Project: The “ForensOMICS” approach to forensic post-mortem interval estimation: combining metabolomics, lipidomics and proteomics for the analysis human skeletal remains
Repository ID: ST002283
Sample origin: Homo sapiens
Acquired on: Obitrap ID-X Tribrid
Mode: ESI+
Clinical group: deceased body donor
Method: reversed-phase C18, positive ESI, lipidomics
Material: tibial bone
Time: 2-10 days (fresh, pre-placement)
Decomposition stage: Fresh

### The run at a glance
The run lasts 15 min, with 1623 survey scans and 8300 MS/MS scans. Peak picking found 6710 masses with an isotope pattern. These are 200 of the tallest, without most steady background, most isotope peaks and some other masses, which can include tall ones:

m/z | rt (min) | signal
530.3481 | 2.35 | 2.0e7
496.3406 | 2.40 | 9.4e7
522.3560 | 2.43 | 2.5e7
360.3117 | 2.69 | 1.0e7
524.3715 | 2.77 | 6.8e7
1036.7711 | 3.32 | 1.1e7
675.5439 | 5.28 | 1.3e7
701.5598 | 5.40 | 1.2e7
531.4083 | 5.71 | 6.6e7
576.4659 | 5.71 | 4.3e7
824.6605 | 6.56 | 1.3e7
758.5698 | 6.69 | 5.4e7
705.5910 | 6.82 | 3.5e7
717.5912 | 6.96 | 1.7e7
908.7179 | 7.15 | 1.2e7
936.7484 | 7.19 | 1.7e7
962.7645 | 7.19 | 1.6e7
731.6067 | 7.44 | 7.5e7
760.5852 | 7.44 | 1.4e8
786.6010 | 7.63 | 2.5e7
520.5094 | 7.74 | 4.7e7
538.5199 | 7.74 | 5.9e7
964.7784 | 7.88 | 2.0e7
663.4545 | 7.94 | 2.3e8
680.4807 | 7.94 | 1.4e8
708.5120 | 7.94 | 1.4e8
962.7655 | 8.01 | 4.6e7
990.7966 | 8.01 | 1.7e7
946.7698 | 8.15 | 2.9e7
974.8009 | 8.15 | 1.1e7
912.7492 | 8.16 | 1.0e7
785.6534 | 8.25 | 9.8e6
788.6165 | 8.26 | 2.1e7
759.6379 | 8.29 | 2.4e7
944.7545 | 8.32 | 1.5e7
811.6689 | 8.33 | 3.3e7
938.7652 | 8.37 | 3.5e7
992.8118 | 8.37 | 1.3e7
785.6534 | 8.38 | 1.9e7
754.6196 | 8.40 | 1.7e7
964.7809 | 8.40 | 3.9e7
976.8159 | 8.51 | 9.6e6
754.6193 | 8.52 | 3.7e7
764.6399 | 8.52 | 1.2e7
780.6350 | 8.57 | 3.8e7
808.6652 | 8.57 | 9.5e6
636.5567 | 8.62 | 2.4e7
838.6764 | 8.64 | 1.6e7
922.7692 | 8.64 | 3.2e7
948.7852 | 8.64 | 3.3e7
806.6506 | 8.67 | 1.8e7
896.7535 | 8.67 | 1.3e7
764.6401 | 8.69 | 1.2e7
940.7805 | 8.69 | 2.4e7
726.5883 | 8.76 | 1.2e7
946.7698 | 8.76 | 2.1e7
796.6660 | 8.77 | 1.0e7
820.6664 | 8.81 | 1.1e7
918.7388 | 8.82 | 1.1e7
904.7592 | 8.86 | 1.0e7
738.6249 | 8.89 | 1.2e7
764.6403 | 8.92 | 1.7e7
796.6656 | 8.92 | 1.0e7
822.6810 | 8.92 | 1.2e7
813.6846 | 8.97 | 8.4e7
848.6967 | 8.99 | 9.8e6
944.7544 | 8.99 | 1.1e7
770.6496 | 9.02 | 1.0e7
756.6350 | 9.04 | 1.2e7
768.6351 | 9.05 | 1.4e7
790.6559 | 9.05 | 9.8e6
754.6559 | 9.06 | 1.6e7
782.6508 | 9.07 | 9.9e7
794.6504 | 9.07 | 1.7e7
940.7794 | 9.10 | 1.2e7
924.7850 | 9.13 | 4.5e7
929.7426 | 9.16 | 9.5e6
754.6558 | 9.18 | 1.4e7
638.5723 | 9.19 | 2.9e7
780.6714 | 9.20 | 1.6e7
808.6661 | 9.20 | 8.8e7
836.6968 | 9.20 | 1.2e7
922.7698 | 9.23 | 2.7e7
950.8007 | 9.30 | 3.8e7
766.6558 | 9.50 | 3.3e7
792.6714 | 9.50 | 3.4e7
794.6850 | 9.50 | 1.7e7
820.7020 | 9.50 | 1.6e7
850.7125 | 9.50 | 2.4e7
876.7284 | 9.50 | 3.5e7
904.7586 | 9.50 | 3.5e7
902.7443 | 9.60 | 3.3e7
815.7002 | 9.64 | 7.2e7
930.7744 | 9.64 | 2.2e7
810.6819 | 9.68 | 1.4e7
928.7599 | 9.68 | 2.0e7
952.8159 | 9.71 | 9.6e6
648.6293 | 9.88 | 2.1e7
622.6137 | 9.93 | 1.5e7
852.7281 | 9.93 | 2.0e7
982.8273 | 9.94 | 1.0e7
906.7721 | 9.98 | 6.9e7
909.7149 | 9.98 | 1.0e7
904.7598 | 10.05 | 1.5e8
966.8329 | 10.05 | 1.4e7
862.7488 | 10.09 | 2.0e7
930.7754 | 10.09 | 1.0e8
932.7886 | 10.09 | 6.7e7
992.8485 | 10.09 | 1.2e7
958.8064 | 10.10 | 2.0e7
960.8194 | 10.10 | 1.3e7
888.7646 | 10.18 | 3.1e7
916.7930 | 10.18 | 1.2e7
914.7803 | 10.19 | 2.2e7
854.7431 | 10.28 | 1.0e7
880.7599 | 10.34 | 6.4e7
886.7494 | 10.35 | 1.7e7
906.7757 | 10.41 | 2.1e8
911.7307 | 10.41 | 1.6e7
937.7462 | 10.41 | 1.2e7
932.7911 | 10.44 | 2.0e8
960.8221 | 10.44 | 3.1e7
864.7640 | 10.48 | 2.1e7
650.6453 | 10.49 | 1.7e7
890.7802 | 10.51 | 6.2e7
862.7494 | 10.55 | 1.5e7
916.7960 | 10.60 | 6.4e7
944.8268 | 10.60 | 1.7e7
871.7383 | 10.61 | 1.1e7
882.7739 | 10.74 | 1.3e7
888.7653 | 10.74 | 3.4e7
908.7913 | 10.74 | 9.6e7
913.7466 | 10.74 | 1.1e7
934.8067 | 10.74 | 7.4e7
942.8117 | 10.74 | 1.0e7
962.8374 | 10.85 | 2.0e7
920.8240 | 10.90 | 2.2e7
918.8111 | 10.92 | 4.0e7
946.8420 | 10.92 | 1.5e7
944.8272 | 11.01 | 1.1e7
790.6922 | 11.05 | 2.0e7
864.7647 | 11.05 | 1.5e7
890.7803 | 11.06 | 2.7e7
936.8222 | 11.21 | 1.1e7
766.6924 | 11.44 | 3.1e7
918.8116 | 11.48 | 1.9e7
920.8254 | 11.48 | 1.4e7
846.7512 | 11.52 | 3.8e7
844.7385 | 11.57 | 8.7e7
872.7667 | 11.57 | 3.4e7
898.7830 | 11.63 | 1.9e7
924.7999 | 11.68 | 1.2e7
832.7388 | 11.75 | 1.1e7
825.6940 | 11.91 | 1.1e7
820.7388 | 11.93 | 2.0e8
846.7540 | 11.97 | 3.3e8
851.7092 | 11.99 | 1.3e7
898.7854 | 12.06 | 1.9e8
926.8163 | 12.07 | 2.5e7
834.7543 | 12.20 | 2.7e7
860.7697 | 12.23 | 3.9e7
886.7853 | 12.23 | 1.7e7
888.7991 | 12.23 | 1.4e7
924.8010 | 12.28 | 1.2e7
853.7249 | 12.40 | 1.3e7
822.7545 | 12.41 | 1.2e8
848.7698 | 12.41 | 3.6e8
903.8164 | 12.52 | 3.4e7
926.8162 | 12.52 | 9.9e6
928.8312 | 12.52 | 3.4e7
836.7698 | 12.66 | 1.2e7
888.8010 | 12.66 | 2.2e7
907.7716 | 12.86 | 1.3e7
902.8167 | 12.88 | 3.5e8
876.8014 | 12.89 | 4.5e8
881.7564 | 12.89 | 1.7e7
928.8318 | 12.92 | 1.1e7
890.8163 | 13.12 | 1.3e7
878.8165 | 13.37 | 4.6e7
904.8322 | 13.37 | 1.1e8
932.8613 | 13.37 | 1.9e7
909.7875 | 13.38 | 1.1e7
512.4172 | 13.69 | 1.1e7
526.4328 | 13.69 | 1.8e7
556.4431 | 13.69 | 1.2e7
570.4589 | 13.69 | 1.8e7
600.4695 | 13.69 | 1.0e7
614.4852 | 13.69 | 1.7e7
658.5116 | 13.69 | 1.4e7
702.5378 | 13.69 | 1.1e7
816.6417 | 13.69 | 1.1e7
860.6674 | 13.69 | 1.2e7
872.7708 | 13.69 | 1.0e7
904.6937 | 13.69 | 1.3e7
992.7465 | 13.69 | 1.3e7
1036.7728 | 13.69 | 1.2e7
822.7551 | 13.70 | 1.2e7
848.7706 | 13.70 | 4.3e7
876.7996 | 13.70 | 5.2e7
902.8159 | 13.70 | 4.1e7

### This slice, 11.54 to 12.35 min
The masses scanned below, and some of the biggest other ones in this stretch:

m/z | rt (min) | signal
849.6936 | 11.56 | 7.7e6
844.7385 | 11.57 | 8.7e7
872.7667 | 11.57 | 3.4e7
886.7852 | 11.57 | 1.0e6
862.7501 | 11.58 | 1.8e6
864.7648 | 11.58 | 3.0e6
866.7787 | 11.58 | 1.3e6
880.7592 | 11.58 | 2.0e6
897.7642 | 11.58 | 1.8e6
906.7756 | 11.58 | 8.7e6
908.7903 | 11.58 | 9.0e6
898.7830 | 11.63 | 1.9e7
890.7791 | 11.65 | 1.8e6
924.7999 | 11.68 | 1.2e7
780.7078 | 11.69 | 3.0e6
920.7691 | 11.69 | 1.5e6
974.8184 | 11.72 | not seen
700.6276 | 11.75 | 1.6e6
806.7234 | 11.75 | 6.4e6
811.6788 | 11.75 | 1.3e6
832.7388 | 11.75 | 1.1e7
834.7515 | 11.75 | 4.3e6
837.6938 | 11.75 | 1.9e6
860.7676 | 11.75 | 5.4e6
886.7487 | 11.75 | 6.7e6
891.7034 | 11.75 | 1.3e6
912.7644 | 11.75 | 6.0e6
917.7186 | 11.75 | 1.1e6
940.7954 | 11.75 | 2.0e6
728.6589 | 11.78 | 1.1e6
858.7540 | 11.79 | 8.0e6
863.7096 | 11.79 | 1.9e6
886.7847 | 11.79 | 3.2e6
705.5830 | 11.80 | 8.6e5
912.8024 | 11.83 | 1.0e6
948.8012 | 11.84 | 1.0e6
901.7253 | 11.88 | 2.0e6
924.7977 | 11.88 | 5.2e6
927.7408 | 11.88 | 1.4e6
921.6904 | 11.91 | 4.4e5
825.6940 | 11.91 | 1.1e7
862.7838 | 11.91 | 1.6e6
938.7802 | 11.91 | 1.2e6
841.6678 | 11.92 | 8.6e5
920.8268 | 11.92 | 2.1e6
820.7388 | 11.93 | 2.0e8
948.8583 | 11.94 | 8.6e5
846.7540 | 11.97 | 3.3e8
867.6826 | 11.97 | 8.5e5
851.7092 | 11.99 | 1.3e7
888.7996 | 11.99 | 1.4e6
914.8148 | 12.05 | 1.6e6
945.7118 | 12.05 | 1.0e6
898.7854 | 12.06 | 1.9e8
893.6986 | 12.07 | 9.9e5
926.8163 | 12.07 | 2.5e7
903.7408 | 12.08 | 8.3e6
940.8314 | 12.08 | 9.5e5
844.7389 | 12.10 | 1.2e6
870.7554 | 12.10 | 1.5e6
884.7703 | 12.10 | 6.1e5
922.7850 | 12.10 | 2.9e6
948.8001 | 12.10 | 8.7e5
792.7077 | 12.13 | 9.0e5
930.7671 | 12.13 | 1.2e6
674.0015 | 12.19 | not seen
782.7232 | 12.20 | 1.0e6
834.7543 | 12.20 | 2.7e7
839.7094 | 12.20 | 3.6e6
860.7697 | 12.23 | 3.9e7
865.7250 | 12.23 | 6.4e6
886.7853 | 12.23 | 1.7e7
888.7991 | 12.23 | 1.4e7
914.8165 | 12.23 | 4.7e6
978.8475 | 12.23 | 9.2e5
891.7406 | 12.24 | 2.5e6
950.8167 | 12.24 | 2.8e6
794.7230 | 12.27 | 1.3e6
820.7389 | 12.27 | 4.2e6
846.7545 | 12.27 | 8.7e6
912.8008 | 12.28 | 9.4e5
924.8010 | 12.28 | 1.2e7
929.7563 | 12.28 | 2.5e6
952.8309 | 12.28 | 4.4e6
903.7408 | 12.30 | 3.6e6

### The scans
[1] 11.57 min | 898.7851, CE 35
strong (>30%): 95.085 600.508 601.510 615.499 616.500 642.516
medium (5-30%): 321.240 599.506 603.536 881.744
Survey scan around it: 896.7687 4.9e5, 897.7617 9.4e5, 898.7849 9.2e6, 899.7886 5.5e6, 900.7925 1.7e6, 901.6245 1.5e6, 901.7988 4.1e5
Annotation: Ion formula C57H104NO6+; adduct and structure open.

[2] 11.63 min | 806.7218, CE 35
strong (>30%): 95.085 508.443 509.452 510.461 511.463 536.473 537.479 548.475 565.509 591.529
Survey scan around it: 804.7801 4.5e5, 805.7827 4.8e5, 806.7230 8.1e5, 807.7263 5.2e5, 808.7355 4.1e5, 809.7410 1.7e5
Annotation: Best ion formula, uncertain: C50H96NO6+.

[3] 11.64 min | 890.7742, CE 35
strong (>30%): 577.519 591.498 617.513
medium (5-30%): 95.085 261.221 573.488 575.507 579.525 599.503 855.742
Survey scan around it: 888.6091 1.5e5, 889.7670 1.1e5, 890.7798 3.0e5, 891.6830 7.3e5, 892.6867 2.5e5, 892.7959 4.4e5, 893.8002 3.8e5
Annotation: Best ion formula, uncertain: C55H102NO7+.

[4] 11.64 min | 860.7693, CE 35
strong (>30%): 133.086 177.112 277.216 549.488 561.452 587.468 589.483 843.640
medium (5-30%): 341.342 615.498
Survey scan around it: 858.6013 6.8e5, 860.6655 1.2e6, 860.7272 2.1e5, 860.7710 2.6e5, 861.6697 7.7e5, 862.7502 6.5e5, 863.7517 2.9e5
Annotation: Best ion formula, uncertain: C54H102NO6+. The spectrum may be mixed.
Peak formulas, by exact mass:
277.216 = C18H29O2+
341.342 = C22H45O2+
549.488 = C35H65O4+
561.452 = C35H61O5+
589.483 = C37H65O5+

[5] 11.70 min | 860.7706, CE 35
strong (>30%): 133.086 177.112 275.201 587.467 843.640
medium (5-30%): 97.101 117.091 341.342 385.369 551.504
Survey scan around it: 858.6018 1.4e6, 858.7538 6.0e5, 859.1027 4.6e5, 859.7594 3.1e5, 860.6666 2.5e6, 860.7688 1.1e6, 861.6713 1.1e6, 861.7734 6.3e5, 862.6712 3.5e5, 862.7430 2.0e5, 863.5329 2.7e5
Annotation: Best ion formula, uncertain: C54H102NO6+. The spectrum may be mixed.
Peak formulas, by exact mass:
97.101 = C7H13+
117.091 = C6H13O2+
275.201 = C18H27O2+
341.342 = C22H45O2+
385.369 = C24H49O3+
551.504 = C35H67O4+

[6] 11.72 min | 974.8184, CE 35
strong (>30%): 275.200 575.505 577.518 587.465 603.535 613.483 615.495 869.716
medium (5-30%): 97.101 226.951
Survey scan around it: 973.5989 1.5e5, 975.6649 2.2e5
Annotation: Best ion formula, uncertain: C63H108NO6+.
Peak formulas, by exact mass:
97.101 = C7H13+
275.200 = C18H27O2+
577.518 = C37H69O4+
587.465 = C37H63O5+
603.535 = C39H71O4+
613.483 = C39H65O5+
615.495 = C39H67O5+

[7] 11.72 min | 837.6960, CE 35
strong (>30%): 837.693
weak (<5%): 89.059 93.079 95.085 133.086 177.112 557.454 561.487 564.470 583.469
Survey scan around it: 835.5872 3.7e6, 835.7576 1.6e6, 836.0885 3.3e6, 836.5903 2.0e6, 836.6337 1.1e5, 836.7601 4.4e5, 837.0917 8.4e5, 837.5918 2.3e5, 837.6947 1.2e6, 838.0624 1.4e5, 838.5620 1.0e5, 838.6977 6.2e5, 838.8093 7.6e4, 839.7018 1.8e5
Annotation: C52H94NaO6+; most likely C52H94O6 as [M+Na]+. No structure assigned. The spectrum may be mixed.
Peak formulas, by exact mass:
95.085 = C7H11+
837.693 = C52H94NaO6+ precursor

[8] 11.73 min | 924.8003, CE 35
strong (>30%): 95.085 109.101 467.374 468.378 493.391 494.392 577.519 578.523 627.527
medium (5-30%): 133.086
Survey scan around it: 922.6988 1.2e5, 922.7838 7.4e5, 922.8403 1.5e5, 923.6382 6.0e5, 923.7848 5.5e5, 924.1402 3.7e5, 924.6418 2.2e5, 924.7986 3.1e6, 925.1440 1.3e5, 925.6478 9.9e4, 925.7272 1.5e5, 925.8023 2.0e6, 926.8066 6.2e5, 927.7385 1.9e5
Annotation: Best ion formula, uncertain: C59H106NO6+. A better scan would help confirm this.
Peak formulas, by exact mass:
95.085 = C7H11+
109.101 = C8H13+
467.374 = C28H51O5+
494.392 = C37H50+•
577.519 = C37H69O4+

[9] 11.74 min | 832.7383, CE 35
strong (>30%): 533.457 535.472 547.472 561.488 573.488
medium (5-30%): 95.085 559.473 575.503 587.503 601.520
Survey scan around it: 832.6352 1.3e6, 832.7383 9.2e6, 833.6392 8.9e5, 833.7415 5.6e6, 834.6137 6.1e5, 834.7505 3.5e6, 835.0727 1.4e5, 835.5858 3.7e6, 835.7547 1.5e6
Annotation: Comes out with scan 7, and the two masses fit one molecule, C52H94O6, as [M+Na]+ there and [M+NH4]+ here. Level 3: TG 49:3 | C52H94O6 | [M+NH4]+.
Peak formulas, by exact mass:
95.085 = C7H11+
533.457 = C34H61O4+
535.472 = C34H63O4+
547.472 = C35H63O4+
559.473 = C36H63O4+
561.488 = C36H65O4+
573.488 = C37H65O4+
575.503 = C37H67O4+
587.503 = C38H67O4+
601.520 = C39H69O4+

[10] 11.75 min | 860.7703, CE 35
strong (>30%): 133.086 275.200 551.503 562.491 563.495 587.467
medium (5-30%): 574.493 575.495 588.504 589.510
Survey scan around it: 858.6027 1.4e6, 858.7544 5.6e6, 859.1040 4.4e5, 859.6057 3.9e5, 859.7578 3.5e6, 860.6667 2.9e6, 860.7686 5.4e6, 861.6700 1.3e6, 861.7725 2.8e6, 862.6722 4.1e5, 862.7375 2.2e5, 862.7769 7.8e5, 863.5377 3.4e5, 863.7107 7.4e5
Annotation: Ion formula C54H102NO6+; adduct and structure open.
Peak formulas, by exact mass:
275.200 = C18H27O2+
551.503 = C35H67O4+
574.493 = C37H66O4+•

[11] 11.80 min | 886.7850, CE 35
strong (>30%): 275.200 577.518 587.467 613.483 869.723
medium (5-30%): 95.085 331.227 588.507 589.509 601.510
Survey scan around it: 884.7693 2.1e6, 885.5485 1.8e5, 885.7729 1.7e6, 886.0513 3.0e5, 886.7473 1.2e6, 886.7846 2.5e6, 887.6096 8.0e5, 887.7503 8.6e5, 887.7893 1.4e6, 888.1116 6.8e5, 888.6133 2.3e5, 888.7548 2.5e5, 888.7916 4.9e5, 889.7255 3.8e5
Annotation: Best ion formula, uncertain: C56H104NO6+.
Peak formulas, by exact mass:
95.085 = C7H11+
275.200 = C18H27O2+
331.227 = C21H31O3+
577.518 = C37H69O4+
587.467 = C37H63O5+
589.509 = C37H67NO4+•

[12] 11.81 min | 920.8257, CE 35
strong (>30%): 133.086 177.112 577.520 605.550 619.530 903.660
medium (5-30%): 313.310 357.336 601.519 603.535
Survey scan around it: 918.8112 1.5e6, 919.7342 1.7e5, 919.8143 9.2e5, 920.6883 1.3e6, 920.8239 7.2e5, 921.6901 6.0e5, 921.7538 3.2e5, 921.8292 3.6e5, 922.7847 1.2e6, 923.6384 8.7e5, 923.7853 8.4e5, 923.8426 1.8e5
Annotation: Best ion formula, uncertain: C57H110NO7+. The spectrum may be mixed.
Peak formulas, by exact mass:
313.310 = C20H41O2+
357.336 = C22H45O3+
577.520 = C37H69O4+
603.535 = C39H71O4+
605.550 = C39H73O4+
619.530 = C39H71O5+

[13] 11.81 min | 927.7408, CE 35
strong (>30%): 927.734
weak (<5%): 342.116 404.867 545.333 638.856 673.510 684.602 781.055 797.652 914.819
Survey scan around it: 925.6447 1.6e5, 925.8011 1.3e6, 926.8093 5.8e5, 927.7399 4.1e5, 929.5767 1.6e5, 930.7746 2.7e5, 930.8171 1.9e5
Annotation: Ion formula C59H100NaO6+; adduct and structure open. A better scan would help confirm this.

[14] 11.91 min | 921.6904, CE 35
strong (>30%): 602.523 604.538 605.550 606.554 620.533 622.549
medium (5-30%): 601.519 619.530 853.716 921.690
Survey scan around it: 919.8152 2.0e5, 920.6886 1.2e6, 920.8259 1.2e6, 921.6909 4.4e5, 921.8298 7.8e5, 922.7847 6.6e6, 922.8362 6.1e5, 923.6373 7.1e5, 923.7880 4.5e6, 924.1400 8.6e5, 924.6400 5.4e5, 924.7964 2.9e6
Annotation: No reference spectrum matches. No formula scored well. The spectrum may be mixed.

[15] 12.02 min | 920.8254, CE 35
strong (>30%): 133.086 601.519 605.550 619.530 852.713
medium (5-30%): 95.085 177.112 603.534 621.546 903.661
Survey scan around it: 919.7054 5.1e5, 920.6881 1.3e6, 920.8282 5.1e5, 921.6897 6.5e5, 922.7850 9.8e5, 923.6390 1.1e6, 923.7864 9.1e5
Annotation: Ion formula C57H110NO7+; adduct and structure open. The spectrum may be mixed.
Peak formulas, by exact mass:
95.085 = C7H11+
603.534 = C39H71O4+
605.550 = C39H73O4+
619.530 = C39H71O5+
621.546 = C39H73O5+

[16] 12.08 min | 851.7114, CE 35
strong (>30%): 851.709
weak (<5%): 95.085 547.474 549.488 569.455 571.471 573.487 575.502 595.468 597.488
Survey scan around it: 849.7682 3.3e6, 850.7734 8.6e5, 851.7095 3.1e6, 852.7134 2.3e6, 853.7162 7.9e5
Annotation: C53H96NaO6+; most likely C53H96O6 as [M+Na]+. No structure assigned. Class: Glycerolipids.
Peak formulas, by exact mass:
95.085 = C7H11+
547.474 = C35H63O4+
549.488 = C35H65O4+
595.468 = C37H64NaO4+
851.709 = C53H96NaO6+ precursor

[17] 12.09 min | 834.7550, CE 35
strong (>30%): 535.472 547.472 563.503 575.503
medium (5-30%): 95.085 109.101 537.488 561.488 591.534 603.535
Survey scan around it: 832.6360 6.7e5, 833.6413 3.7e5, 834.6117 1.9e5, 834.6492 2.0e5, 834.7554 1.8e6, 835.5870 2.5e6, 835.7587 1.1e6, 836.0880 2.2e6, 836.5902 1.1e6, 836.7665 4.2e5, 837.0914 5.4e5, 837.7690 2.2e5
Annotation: Lipid: TG 49:2 (C52H96O6, [M+NH4]+).
Peak formulas, by exact mass:
95.085 = C7H11+
109.101 = C8H13+
535.472 = C34H63O4+
537.488 = C34H65O4+
547.472 = C35H63O4+
561.488 = C36H65O4+
563.503 = C36H67O4+
575.503 = C37H67O4+
591.534 = C38H71O4+
603.535 = C39H71O4+

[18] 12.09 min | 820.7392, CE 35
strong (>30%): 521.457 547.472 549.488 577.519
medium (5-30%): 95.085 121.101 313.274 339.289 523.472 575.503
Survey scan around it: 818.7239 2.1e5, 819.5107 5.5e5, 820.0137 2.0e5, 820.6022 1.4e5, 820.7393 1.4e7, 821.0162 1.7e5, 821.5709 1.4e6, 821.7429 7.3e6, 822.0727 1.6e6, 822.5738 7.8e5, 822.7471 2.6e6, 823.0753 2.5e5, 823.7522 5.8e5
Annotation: Lipid: TG 48:2 (C51H94O6, [M+NH4]+).
Peak formulas, by exact mass:
95.085 = C7H11+
313.274 = C19H37O3+
339.289 = C21H39O3+
521.457 = C33H61O4+
523.472 = C33H63O4+
547.472 = C35H63O4+
549.488 = C35H65O4+
575.503 = C37H67O4+
577.519 = C37H69O4+

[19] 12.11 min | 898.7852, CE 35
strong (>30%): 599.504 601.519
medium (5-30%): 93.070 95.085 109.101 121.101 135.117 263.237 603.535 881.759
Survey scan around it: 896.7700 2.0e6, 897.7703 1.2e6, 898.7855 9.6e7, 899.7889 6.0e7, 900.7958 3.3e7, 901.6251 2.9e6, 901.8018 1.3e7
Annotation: Level 3: TG 54:5 | C57H100O6 | [M+NH4]+.
Peak formulas, by exact mass:
93.070 = C7H9+
95.085 = C7H11+
109.101 = C8H13+
135.117 = C10H15+
263.237 = C18H31O+
599.504 = C39H67O4+
601.519 = C39H69O4+
603.535 = C39H71O4+
881.759 = C57H101O6+ (loss of NH3)

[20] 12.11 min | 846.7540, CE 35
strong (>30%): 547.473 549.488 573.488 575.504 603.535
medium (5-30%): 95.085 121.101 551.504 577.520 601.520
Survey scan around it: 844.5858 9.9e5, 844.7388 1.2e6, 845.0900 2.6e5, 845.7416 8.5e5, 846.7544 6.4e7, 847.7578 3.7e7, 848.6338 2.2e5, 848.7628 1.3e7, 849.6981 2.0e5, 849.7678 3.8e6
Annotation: Comes out with scan 16, and together they fit one molecule, C53H96O6, as [M+Na]+ there and [M+NH4]+ here. [M+NH4]+ of TG 50:3, C53H96O6 (rule-based lipid annotation). Only the total of carbons and double bonds is known.
Peak formulas, by exact mass:
95.085 = C7H11+
547.473 = C35H63O4+
549.488 = C35H65O4+
551.504 = C35H67O4+
573.488 = C37H65O4+
575.504 = C37H67O4+
577.520 = C37H69O4+
601.520 = C39H69O4+
603.535 = C39H71O4+

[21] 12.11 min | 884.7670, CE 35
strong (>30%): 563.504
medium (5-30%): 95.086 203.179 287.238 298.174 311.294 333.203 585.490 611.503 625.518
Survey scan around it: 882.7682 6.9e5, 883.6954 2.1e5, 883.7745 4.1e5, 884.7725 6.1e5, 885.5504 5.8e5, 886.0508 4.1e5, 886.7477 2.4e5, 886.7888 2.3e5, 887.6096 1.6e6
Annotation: Lipid: TG 53:5 (C56H98O6, [M+NH4]+).
Peak formulas, by exact mass:
95.086 = C7H11+
203.179 = C15H23+
287.238 = C20H31O+
311.294 = C20H39O2+
563.504 = C36H67O4+
585.490 = C38H65O4+
611.503 = C40H67O4+
625.518 = C41H69O4+

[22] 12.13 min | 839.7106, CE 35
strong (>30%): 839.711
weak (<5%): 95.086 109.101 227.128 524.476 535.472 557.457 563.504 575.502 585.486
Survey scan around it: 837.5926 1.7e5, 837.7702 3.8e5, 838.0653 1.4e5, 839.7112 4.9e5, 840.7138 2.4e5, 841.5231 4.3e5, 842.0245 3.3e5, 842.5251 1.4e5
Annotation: Elutes with scan 17, and together they fit one molecule, C52H96O6, as [M+NH4]+ there and [M+Na]+ here. The ion is then C52H96NaO6+.
Peak formulas, by exact mass:
95.086 = C7H11+
109.101 = C8H13+
227.128 = C12H19O4+
535.472 = C34H63O4+
557.457 = C36H61O4+
563.504 = C36H67O4+
839.711 = C52H96NaO6+ precursor

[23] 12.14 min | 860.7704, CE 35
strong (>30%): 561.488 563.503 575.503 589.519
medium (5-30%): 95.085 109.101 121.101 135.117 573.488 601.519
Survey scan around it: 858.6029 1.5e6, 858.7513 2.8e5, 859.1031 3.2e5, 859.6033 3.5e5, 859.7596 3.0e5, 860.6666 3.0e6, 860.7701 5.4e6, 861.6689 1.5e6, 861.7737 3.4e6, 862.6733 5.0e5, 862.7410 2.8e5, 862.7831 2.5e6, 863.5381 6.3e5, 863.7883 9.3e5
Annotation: Lipid: TG 51:3 (C54H98O6, [M+NH4]+). Sum composition; the individual chains are not resolved.
Peak formulas, by exact mass:
95.085 = C7H11+
109.101 = C8H13+
135.117 = C10H15+
561.488 = C36H65O4+
563.503 = C36H67O4+
573.488 = C37H65O4+
575.503 = C37H67O4+
589.519 = C38H69O4+
601.519 = C39H69O4+

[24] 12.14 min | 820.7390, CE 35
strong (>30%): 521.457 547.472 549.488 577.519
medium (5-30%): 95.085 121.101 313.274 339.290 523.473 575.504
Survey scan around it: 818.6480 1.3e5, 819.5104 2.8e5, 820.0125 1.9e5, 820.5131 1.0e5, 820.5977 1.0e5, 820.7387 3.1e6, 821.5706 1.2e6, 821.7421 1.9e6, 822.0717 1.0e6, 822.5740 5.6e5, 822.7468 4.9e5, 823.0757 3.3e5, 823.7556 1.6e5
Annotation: Lipid: TG 48:2 (C51H94O6, [M+NH4]+).
Peak formulas, by exact mass:
95.085 = C7H11+
313.274 = C19H37O3+
339.290 = C21H39O3+
521.457 = C33H61O4+
523.473 = C33H63O4+
547.472 = C35H63O4+
549.488 = C35H65O4+
575.504 = C37H67O4+
577.519 = C37H69O4+

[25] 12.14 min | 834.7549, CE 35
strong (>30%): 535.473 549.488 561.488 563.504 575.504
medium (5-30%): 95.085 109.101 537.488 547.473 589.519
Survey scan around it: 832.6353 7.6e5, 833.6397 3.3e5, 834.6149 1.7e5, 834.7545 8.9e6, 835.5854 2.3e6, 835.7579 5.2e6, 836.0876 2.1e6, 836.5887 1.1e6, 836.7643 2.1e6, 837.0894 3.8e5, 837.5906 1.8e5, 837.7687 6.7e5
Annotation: Lipid: TG 49:2 (C52H96O6, [M+NH4]+). Sum composition; the individual chains are not resolved.
Peak formulas, by exact mass:
95.085 = C7H11+
109.101 = C8H13+
535.473 = C34H63O4+
537.488 = C34H65O4+
547.473 = C35H63O4+
549.488 = C35H65O4+
561.488 = C36H65O4+
563.504 = C36H67O4+
575.504 = C37H67O4+
589.519 = C38H69O4+

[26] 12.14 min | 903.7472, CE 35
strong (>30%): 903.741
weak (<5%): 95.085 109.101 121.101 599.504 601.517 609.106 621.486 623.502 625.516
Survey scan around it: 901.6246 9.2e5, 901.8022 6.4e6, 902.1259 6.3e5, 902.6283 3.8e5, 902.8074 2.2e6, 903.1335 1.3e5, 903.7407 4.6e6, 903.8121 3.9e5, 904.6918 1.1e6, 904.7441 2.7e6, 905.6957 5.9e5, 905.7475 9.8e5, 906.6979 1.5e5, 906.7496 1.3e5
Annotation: Comes out with scan 19, and together they fit one molecule, C57H100O6, as [M+NH4]+ there and [M+Na]+ here. That would make the ion C57H100NaO6+.
Peak formulas, by exact mass:
95.085 = C7H11+
109.101 = C8H13+
599.504 = C39H67O4+
903.741 = C57H100NaO6+ precursor

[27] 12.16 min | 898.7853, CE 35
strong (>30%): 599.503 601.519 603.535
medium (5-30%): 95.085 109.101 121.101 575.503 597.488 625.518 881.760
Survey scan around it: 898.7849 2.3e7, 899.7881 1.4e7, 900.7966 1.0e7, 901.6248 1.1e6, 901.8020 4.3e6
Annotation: Lipid: TG 54:5 (C57H100O6, [M+NH4]+). Only the total of carbons and double bonds is known.
Peak formulas, by exact mass:
95.085 = C7H11+
109.101 = C8H13+
575.503 = C37H67O4+
597.488 = C39H65O4+
599.503 = C39H67O4+
601.519 = C39H69O4+
603.535 = C39H71O4+
625.518 = C41H69O4+
881.760 = C57H101O6+ (loss of NH3)

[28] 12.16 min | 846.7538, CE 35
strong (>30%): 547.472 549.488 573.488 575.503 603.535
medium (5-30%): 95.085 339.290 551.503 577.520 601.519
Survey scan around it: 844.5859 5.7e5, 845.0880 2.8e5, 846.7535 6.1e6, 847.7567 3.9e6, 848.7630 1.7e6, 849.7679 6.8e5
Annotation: Comes out with scan 16, and the two masses fit one molecule, C53H96O6, as [M+Na]+ there and [M+NH4]+ here. triacylglycerol; TG 50:3; C53H96O6; [M+NH4]+. Sum composition; the individual chains are not resolved.
Peak formulas, by exact mass:
95.085 = C7H11+
339.290 = C21H39O3+
547.472 = C35H63O4+
549.488 = C35H65O4+
551.503 = C35H67O4+
573.488 = C37H65O4+
575.503 = C37H67O4+
577.520 = C37H69O4+
601.519 = C39H69O4+
603.535 = C39H71O4+

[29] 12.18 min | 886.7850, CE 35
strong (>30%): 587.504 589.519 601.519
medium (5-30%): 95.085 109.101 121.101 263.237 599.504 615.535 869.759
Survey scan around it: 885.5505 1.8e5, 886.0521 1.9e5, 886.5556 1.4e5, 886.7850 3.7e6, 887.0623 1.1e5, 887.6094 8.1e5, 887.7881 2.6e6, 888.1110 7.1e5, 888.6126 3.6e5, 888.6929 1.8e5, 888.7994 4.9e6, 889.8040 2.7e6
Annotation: [M+NH4]+ of TG 53:4, C56H100O6 (rule-based lipid annotation).
Peak formulas, by exact mass:
95.085 = C7H11+
109.101 = C8H13+
263.237 = C18H31O+
587.504 = C38H67O4+
589.519 = C38H69O4+
599.504 = C39H67O4+
601.519 = C39H69O4+
615.535 = C40H71O4+
869.759 = C56H101O6+ (loss of NH3)

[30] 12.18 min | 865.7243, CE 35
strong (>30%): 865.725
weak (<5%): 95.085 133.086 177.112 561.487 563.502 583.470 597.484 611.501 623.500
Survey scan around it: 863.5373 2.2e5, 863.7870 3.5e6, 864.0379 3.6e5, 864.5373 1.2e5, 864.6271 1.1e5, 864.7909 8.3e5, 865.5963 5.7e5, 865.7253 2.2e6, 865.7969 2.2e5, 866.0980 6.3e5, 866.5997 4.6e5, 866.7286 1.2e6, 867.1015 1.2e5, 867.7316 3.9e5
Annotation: Appears at about the same time as scan 23, and together they fit one molecule, C54H98O6, as [M+NH4]+ there and [M+Na]+ here. That would make the ion C54H98NaO6+.
Peak formulas, by exact mass:
95.085 = C7H11+
623.500 = C39H68NaO4+
865.725 = C54H98NaO6+ precursor

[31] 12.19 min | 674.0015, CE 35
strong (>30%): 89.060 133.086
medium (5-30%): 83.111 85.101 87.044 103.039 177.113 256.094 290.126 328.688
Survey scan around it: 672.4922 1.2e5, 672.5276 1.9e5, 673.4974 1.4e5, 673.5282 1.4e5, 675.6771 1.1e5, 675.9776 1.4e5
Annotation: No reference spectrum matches. No formula scored well. By mass alone: 103.039 C4H7O3+, 89.060 C4H9O2+, 87.044 C4H7O2+, 85.101 C6H13+. Often a marker: 89.060 (polyethylene glycol unit); isomers are possible.

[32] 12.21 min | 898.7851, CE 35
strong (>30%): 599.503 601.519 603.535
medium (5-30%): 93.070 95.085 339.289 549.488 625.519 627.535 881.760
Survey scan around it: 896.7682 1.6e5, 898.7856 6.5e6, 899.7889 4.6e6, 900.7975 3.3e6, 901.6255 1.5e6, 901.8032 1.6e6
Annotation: [M+NH4]+ of TG 54:5, C57H100O6 (rule-based lipid annotation).
Peak formulas, by exact mass:
93.070 = C7H9+
95.085 = C7H11+
339.289 = C21H39O3+
549.488 = C35H65O4+
599.503 = C39H67O4+
601.519 = C39H69O4+
603.535 = C39H71O4+
625.519 = C41H69O4+
627.535 = C41H71O4+
881.760 = C57H101O6+ (loss of NH3)

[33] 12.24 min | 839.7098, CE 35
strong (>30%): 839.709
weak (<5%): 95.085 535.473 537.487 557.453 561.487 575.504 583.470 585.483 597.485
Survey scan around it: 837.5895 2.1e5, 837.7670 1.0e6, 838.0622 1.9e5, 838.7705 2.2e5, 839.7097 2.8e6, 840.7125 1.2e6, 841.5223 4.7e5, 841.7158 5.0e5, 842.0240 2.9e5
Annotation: Elutes with scan 17, and together they fit one molecule, C52H96O6, as [M+NH4]+ there and [M+Na]+ here. So this ion is probably C52H96NaO6+.
Peak formulas, by exact mass:
95.085 = C7H11+
535.473 = C34H63O4+
575.504 = C37H67O4+
583.470 = C36H64NaO4+
585.483 = C36H66NaO4+
597.485 = C37H66NaO4+
839.709 = C52H96NaO6+ precursor

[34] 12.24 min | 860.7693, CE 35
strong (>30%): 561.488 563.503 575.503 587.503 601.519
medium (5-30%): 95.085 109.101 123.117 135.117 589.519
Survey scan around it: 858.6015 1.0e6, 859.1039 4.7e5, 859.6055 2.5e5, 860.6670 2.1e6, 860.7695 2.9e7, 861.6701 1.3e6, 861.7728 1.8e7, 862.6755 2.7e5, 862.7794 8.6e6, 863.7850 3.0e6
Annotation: triacylglycerol; TG 51:3; C54H98O6; [M+NH4]+. Only the total of carbons and double bonds is known.
Peak formulas, by exact mass:
95.085 = C7H11+
109.101 = C8H13+
123.117 = C9H15+
135.117 = C10H15+
561.488 = C36H65O4+
563.503 = C36H67O4+
575.503 = C37H67O4+
587.503 = C38H67O4+
589.519 = C38H69O4+
601.519 = C39H69O4+

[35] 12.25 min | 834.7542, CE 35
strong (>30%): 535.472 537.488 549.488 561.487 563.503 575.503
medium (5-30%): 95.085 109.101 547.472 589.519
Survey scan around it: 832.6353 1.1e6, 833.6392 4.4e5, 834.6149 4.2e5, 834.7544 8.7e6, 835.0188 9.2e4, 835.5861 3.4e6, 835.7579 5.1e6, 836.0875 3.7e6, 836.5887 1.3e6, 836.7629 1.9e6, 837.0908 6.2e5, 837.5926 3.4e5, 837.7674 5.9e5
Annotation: Level 3: TG 49:2 | C52H96O6 | [M+NH4]+.
Peak formulas, by exact mass:
95.085 = C7H11+
109.101 = C8H13+
535.472 = C34H63O4+
537.488 = C34H65O4+
547.472 = C35H63O4+
549.488 = C35H65O4+
561.487 = C36H65O4+
563.503 = C36H67O4+
575.503 = C37H67O4+
589.519 = C38H69O4+

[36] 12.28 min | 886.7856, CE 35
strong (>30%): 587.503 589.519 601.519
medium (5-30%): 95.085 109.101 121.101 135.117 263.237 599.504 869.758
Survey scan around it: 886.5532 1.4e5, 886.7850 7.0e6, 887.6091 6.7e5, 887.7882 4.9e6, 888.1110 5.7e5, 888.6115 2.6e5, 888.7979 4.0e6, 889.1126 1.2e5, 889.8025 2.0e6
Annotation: Lipid: TG 53:4 (C56H100O6, [M+NH4]+).
Peak formulas, by exact mass:
95.085 = C7H11+
109.101 = C8H13+
135.117 = C10H15+
263.237 = C18H31O+
587.503 = C38H67O4+
589.519 = C38H69O4+
599.504 = C39H67O4+
601.519 = C39H69O4+
869.758 = C56H101O6+ (loss of NH3)

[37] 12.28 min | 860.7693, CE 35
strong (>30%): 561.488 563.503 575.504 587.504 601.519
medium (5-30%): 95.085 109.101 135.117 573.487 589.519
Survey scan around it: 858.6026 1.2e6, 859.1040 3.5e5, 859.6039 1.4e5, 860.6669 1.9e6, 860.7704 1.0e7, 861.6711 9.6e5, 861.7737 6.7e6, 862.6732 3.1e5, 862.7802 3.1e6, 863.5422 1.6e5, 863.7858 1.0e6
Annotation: Level 3: TG 51:3 | C54H98O6 | [M+NH4]+.
Peak formulas, by exact mass:
95.085 = C7H11+
109.101 = C8H13+
135.117 = C10H15+
561.488 = C36H65O4+
563.503 = C36H67O4+
573.487 = C37H65O4+
575.504 = C37H67O4+
587.504 = C38H67O4+
589.519 = C38H69O4+
601.519 = C39H69O4+

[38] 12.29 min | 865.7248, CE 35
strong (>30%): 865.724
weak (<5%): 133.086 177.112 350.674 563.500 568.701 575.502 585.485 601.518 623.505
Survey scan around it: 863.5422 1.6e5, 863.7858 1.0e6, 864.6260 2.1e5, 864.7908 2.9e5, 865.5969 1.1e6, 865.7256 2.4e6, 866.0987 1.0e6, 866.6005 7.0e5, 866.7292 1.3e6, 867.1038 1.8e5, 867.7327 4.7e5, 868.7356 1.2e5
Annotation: Elutes with scan 23, and together they fit one molecule, C54H98O6, as [M+NH4]+ there and [M+Na]+ here. So this ion is probably C54H98NaO6+.

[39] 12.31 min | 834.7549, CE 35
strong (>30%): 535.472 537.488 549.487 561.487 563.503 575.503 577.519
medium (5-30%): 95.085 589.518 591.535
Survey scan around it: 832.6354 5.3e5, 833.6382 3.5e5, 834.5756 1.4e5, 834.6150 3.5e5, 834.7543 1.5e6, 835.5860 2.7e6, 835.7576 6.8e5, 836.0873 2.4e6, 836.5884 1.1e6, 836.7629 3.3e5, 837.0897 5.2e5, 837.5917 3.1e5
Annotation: Level 3: TG 49:2 | C52H96O6 | [M+NH4]+.
Peak formulas, by exact mass:
95.085 = C7H11+
535.472 = C34H63O4+
537.488 = C34H65O4+
549.487 = C35H65O4+
561.487 = C36H65O4+
563.503 = C36H67O4+
575.503 = C37H67O4+
577.519 = C37H69O4+
589.518 = C38H69O4+
591.535 = C38H71O4+

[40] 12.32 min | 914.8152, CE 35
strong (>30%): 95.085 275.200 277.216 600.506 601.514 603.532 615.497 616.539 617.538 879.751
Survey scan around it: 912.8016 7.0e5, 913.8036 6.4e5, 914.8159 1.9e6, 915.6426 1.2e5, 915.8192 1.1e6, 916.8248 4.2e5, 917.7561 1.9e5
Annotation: Ion formula C58H108NO6+; adduct and structure open.
Peak formulas, by exact mass:
95.085 = C7H11+
275.200 = C18H27O2+
277.216 = C18H29O2+
603.532 = C39H71O4+
615.497 = C39H67O5+
616.539 = C40H72O4+•
617.538 = C39H71NO4+•

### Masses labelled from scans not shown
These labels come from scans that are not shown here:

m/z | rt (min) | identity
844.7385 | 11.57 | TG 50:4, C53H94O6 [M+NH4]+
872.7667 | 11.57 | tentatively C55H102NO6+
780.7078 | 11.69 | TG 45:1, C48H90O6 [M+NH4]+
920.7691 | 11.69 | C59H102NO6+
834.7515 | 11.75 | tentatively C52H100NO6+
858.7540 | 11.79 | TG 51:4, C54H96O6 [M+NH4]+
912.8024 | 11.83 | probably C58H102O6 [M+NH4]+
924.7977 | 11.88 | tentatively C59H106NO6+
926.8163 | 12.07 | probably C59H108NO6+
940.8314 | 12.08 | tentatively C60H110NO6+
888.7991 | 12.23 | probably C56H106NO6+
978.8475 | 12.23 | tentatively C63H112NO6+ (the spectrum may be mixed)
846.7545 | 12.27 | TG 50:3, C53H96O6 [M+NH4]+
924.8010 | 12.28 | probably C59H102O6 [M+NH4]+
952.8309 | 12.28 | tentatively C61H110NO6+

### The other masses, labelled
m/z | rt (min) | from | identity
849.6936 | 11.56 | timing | probably [M+Na]+ of the molecule that gives 844.7385 (TG 50:4)
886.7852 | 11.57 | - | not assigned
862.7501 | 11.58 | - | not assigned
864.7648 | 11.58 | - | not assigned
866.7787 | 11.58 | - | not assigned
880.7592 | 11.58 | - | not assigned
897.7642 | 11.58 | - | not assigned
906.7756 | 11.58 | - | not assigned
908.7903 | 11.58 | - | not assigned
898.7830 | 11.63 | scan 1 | probably C57H104NO6+
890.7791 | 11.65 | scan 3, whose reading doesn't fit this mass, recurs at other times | not assigned (perhaps background, or a peak's tail)
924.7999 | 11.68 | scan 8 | tentatively C59H106NO6+
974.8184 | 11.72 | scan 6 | tentatively C63H108NO6+ (not in the survey scan, so doubtful)
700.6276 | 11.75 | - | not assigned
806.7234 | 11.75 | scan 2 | tentatively C50H96NO6+
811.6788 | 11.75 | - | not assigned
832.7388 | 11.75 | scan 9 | TG 49:3, C52H94O6 [M+NH4]+
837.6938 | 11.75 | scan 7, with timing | probably [M+Na]+ of the molecule that gives 832.7388 (TG 49:3)
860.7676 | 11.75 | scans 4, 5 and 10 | tentatively C54H102NO6+ (the spectrum may be mixed)
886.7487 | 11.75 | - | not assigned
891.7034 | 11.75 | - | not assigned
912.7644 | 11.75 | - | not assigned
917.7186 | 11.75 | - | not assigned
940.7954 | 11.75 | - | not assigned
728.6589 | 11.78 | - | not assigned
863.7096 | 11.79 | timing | probably [M+Na]+ of the molecule that gives 858.7540 (TG 51:4)
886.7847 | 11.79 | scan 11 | tentatively C56H104NO6+
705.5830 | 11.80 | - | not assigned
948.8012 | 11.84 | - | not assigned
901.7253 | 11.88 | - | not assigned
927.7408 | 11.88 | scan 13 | probably C59H100NaO6+
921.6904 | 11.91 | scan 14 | not assigned
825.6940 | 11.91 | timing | probably [M+Na]+ of the molecule that gives 820.7388 (TG 48:2)
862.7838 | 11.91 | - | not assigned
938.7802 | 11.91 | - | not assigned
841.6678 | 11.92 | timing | probably [M+K]+ of the molecule that gives 820.7388 (TG 48:2)
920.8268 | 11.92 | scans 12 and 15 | tentatively C57H110NO7+ (the spectrum may be mixed)
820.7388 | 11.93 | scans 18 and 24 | TG 48:2, C51H94O6 [M+NH4]+
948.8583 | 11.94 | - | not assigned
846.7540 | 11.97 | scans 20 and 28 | TG 50:3, C53H96O6 [M+NH4]+
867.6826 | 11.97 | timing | probably [M+K]+ of the molecule that gives 846.7540 (TG 50:3)
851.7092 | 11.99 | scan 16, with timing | probably [M+Na]+ of the molecule that gives 846.7540 (TG 50:3)
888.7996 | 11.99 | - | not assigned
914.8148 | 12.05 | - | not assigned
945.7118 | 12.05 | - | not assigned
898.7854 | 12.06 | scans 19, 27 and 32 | TG 54:5, C57H100O6 [M+NH4]+
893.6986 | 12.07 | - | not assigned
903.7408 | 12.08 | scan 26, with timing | probably [M+Na]+ of the molecule that gives 898.7854 (TG 54:5)
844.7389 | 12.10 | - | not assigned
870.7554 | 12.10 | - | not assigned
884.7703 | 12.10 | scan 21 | TG 53:5, C56H98O6 [M+NH4]+
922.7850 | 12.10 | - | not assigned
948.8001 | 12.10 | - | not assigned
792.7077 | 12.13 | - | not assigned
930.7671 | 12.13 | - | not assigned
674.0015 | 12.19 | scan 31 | not assigned
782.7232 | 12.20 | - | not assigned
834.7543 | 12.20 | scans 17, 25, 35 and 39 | TG 49:2, C52H96O6 [M+NH4]+
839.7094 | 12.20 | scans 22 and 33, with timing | probably [M+Na]+ of the molecule that gives 834.7543 (TG 49:2)
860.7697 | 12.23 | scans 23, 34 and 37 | TG 51:3, C54H98O6 [M+NH4]+
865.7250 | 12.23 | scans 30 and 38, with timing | probably [M+Na]+ of the molecule that gives 860.7697 (TG 51:3)
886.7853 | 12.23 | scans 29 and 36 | TG 53:4, C56H100O6 [M+NH4]+
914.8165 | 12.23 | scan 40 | C58H108NO6+
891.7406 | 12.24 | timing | probably [M+Na]+ of the molecule that gives 886.7853 (TG 53:4)
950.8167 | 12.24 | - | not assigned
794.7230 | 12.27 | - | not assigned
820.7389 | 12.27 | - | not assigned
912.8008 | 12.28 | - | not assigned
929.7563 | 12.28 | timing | probably [M+Na]+ of the molecule that gives 924.8010 (C59H102O6)
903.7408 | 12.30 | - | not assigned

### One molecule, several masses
- At 11.57 min, 2 masses probably come from one molecule, TG 50:4 (C53H94O6): 844.7385 [M+NH4]+ and 849.6936 [M+Na]+.
- At 11.75 min, 2 masses probably come from one molecule, TG 49:3 (C52H94O6): 832.7388 [M+NH4]+ and 837.6938 [M+Na]+.
- At 11.79 min, 2 masses probably come from one molecule, TG 51:4 (C54H96O6): 858.7540 [M+NH4]+ and 863.7096 [M+Na]+.
- At 11.93 min, 3 masses probably come from one molecule, TG 48:2 (C51H94O6): 820.7388 [M+NH4]+, 825.6940 [M+Na]+ and 841.6678 [M+K]+.
- At 11.97 min, 3 masses probably come from one molecule, TG 50:3 (C53H96O6): 846.7540 [M+NH4]+, 851.7092 [M+Na]+ and 867.6826 [M+K]+.
- At 12.06 min, 2 masses probably come from one molecule, TG 54:5 (C57H100O6): 898.7854 [M+NH4]+ and 903.7408 [M+Na]+.
- At 12.20 min, 2 masses probably come from one molecule, TG 49:2 (C52H96O6): 834.7543 [M+NH4]+ and 839.7094 [M+Na]+.
- At 12.23 min, 2 masses probably come from one molecule, TG 51:3 (C54H98O6): 860.7697 [M+NH4]+ and 865.7250 [M+Na]+.
- At 12.23 min, 2 masses probably come from one molecule, TG 53:4 (C56H100O6): 886.7853 [M+NH4]+ and 891.7406 [M+Na]+.
- At 12.28 min, 2 masses probably come from one molecule, C59H102O6: 924.8010 [M+NH4]+ and 929.7563 [M+Na]+.